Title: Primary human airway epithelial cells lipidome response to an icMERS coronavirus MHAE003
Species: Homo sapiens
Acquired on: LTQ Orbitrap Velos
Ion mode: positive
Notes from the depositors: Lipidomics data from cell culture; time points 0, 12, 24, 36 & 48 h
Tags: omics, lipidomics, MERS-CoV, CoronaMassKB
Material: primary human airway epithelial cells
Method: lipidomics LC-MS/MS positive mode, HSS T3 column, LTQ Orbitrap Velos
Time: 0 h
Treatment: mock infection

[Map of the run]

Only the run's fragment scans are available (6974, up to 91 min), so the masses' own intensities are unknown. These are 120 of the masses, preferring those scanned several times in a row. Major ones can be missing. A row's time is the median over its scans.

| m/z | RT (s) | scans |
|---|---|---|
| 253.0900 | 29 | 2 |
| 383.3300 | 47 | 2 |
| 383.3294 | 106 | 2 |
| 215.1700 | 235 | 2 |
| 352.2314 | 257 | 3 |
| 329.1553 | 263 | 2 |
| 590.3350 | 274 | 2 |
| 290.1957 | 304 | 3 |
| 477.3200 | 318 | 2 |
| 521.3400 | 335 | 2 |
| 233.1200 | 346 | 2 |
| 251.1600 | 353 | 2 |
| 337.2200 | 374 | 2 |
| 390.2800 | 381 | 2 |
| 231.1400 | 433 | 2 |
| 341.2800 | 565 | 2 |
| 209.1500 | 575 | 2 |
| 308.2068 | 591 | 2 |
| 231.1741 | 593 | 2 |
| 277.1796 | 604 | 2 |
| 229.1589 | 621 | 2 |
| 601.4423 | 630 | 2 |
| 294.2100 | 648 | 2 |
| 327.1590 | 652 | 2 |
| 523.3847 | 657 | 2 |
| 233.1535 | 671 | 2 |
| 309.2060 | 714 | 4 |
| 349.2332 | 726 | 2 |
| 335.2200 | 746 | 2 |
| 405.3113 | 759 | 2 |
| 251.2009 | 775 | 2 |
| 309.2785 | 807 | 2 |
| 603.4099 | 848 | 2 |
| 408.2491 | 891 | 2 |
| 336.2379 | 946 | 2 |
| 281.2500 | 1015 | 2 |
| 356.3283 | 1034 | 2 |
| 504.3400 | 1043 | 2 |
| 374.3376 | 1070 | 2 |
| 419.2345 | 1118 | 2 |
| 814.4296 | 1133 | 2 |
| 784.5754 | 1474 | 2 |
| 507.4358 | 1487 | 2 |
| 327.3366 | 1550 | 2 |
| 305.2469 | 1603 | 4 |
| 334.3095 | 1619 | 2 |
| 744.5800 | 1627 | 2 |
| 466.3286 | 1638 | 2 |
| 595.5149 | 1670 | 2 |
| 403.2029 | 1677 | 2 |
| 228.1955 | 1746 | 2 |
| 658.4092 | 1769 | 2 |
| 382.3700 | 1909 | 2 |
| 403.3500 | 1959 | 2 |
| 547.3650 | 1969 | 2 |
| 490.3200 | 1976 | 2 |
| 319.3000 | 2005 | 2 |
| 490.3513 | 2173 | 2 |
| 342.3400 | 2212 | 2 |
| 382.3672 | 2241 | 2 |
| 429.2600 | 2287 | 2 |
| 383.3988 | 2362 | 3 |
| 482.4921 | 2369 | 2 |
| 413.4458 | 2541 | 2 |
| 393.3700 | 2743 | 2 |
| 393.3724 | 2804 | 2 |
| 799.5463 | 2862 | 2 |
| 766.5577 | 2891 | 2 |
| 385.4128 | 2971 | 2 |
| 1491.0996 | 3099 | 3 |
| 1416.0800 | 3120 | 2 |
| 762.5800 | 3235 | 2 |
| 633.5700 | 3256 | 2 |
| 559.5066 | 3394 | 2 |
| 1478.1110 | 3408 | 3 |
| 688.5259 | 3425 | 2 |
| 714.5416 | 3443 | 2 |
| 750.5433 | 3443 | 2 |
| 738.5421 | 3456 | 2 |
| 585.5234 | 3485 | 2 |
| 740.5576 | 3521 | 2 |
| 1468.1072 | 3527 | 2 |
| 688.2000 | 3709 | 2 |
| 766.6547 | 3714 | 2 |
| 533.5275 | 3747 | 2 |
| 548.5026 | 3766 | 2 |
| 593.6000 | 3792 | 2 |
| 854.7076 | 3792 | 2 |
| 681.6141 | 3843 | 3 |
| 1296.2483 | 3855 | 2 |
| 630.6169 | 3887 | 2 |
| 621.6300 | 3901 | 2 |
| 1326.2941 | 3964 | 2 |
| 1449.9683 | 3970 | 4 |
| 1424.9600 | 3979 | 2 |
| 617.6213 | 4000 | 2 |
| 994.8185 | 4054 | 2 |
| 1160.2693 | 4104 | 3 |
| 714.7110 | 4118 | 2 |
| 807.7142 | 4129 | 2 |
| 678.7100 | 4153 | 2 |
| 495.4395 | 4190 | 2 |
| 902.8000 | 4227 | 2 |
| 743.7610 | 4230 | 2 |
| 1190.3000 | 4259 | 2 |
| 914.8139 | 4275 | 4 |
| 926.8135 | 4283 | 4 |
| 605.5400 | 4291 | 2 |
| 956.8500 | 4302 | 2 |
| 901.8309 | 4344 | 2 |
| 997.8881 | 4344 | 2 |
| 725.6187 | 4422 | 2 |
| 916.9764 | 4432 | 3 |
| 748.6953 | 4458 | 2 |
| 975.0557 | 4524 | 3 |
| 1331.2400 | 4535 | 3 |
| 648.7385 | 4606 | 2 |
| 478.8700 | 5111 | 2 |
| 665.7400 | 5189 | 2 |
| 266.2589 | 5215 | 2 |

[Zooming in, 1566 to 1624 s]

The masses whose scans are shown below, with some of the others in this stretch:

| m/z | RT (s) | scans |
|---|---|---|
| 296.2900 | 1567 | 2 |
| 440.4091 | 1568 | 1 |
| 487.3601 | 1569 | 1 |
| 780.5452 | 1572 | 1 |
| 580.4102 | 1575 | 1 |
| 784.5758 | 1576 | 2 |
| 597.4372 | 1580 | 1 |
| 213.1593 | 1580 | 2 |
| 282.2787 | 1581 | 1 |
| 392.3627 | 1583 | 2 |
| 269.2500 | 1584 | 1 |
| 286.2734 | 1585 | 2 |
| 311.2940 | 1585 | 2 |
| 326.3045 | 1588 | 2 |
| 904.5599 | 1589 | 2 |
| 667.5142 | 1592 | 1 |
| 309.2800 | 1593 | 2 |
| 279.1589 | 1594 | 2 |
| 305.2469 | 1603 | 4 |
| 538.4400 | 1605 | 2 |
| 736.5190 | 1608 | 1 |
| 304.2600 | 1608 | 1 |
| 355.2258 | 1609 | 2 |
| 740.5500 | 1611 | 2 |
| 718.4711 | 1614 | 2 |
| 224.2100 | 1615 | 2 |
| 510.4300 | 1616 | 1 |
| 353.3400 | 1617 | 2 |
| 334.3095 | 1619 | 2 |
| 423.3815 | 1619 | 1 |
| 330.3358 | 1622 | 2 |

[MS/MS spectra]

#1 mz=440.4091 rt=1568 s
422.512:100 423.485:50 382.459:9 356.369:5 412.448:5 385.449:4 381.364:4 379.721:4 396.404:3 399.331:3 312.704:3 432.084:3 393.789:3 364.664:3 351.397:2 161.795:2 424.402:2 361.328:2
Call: Ion formula probably C27H54NO3+. A better scan would help confirm this. Much of the strong signal is not assigned to this ion.

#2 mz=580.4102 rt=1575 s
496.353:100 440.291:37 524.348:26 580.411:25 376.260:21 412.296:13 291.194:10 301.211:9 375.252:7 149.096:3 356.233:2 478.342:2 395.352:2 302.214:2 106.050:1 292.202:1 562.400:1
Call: Ion formula probably C35H54N3O4+.
Annotated peaks:
  301.211 C15H29N2O4+
  375.252 C23H35O4+
  376.260 C21H34N3O3+
  412.296 C25H38N3O2+
  440.291 C26H38N3O3+
  496.353 C30H46N3O3+
  524.348 C31H46N3O4+
  580.411 C35H54N3O4+ precursor

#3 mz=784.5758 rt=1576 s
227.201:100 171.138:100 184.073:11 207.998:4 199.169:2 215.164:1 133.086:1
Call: Likely CCCCCCCCCCCC(=O)OCCOCCOCCOCCOCCOCCOCCOCCOCCOCCOC(=O)CCCCCCC or a close isomer (C40H78O13, [M+NH4]+). Likely class: Glycerolipids.
Annotated peaks:
  171.138 C10H19O2+
  227.201 C14H27O2+

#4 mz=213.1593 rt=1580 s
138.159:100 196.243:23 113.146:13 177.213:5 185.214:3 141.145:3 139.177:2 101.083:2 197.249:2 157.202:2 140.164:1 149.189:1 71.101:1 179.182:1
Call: Ion formula probably C11H21N2O2+. Much of the strong signal is not assigned to this ion.

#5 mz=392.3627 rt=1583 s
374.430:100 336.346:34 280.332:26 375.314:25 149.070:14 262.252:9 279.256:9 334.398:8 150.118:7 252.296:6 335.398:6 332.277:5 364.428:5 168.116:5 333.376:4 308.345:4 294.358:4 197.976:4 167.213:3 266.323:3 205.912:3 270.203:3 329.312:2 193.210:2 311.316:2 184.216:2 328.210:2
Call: Ion formula probably C24H46N3O+. A better scan would help confirm this. Much of the strong signal is not assigned to this ion.

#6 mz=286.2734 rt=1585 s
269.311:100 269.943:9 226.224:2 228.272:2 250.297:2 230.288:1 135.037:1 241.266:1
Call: Composition C17H36NO2+; not identified further. Much of the strong signal is not assigned to this ion.

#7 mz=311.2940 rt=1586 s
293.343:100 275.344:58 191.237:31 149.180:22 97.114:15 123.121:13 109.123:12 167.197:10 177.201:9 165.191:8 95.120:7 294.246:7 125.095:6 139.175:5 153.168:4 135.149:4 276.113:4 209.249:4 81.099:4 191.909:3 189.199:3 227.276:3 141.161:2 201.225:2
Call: Composition C20H39O2+; not identified further. A better scan would help confirm this. Much of the strong signal is not assigned to this ion.

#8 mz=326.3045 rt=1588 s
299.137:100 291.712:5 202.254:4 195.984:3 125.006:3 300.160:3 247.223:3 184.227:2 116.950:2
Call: Composition C20H40NO2+; not identified further. Much of the strong signal is not assigned to this ion.

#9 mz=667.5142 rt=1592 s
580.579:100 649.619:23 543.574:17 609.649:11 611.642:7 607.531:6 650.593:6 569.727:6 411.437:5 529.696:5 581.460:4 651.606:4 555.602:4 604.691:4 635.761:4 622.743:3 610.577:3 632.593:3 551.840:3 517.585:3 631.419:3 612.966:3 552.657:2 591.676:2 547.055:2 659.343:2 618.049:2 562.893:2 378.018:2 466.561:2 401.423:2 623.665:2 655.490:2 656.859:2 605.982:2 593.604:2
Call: Reads as inorganic or metal-containing ion.

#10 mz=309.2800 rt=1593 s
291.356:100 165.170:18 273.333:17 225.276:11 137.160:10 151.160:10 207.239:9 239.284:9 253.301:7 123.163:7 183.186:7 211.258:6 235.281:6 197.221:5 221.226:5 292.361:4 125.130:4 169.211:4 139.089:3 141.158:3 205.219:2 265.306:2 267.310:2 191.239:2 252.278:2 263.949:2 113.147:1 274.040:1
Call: Composition C20H37O2+; not identified further. A better scan would help confirm this. Much of the strong signal is not assigned to this ion.

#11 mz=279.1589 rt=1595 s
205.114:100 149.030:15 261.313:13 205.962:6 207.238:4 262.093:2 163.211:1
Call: Composition C16H23O4+; not identified further. A better scan would help confirm this. Much of the strong signal is not assigned to this ion.

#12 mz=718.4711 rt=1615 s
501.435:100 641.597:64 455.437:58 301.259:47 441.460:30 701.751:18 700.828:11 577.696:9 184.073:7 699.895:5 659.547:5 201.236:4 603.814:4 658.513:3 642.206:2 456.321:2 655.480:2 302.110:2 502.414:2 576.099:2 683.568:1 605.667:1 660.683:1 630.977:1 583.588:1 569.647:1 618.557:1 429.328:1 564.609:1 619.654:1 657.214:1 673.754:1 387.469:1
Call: Ion formula probably C37H68NO12+. A better scan would help confirm this.

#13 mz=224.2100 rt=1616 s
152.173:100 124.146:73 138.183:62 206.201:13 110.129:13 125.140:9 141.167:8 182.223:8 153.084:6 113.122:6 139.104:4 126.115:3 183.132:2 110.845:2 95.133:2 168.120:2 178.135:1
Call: Ion formula probably C13H26N3+. A better scan would help confirm this. Much of the strong signal is not assigned to this ion.

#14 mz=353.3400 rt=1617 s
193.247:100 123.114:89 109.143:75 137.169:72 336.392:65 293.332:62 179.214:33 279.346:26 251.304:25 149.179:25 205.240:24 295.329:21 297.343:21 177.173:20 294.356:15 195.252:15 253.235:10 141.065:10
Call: Composition C23H45O2+; not identified further. A better scan would help confirm this. Much of the strong signal is not assigned to this ion.

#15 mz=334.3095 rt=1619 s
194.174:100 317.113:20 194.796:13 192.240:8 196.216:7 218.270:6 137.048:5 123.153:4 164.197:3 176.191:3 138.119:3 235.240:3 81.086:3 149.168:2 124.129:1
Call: Composition C22H40NO+; not identified further. A better scan would help confirm this. Much of the strong signal is not assigned to this ion.

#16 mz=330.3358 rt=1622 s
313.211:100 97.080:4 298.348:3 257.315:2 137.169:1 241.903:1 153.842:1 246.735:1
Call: Composition C20H44NO2+; not identified further. Much of the strong signal is not assigned to this ion.

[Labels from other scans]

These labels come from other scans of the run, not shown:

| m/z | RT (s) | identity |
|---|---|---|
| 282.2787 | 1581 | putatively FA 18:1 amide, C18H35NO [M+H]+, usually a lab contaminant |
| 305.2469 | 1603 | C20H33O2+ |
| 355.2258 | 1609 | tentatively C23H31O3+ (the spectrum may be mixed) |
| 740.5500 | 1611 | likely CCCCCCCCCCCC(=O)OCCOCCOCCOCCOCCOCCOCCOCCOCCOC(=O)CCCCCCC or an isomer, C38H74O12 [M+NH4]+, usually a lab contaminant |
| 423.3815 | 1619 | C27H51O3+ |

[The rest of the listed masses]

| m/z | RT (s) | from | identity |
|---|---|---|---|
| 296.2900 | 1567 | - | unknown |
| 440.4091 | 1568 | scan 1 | tentatively C27H54NO3+ (the spectrum may be mixed) |
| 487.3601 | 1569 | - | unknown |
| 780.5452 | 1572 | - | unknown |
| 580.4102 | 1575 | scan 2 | tentatively C35H54N3O4+ |
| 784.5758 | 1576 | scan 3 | likely CCCCCCCCCCCC(=O)OCCOCCOCCOCCOCCOCCOCCOCCOCCOCCOC(=O)CCCCCCC or an isomer, C40H78O13 [M+NH4]+, usually a lab contaminant |
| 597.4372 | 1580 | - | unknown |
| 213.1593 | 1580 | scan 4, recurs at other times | tentatively C11H21N2O2+ (the spectrum may be mixed) (perhaps background, or a peak's tail) |
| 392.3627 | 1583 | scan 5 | tentatively C24H46N3O+ (the spectrum may be mixed) |
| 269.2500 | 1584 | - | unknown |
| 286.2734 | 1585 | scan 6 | probably C17H36NO2+ (the spectrum may be mixed) |
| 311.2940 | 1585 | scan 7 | probably C20H39O2+ (the spectrum may be mixed) |
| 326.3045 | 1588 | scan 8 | probably C20H40NO2+ (the spectrum may be mixed) |
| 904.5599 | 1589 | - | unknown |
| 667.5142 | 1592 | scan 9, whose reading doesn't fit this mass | unknown |
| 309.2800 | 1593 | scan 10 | probably C20H37O2+ (the spectrum may be mixed) |
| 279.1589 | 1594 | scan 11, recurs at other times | probably C16H23O4+ (the spectrum may be mixed) (perhaps background, or a peak's tail) |
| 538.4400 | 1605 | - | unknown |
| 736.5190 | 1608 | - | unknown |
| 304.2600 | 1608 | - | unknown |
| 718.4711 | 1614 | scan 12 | tentatively C37H68NO12+ |
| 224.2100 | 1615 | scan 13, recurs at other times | tentatively C13H26N3+ (the spectrum may be mixed) (perhaps background, or a peak's tail) |
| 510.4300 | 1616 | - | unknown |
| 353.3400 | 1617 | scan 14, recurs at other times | probably C23H45O2+ (the spectrum may be mixed) (perhaps background, or a peak's tail) |
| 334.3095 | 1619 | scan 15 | probably C22H40NO+ (the spectrum may be mixed) |
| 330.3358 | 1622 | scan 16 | probably C20H44NO2+ (the spectrum may be mixed) |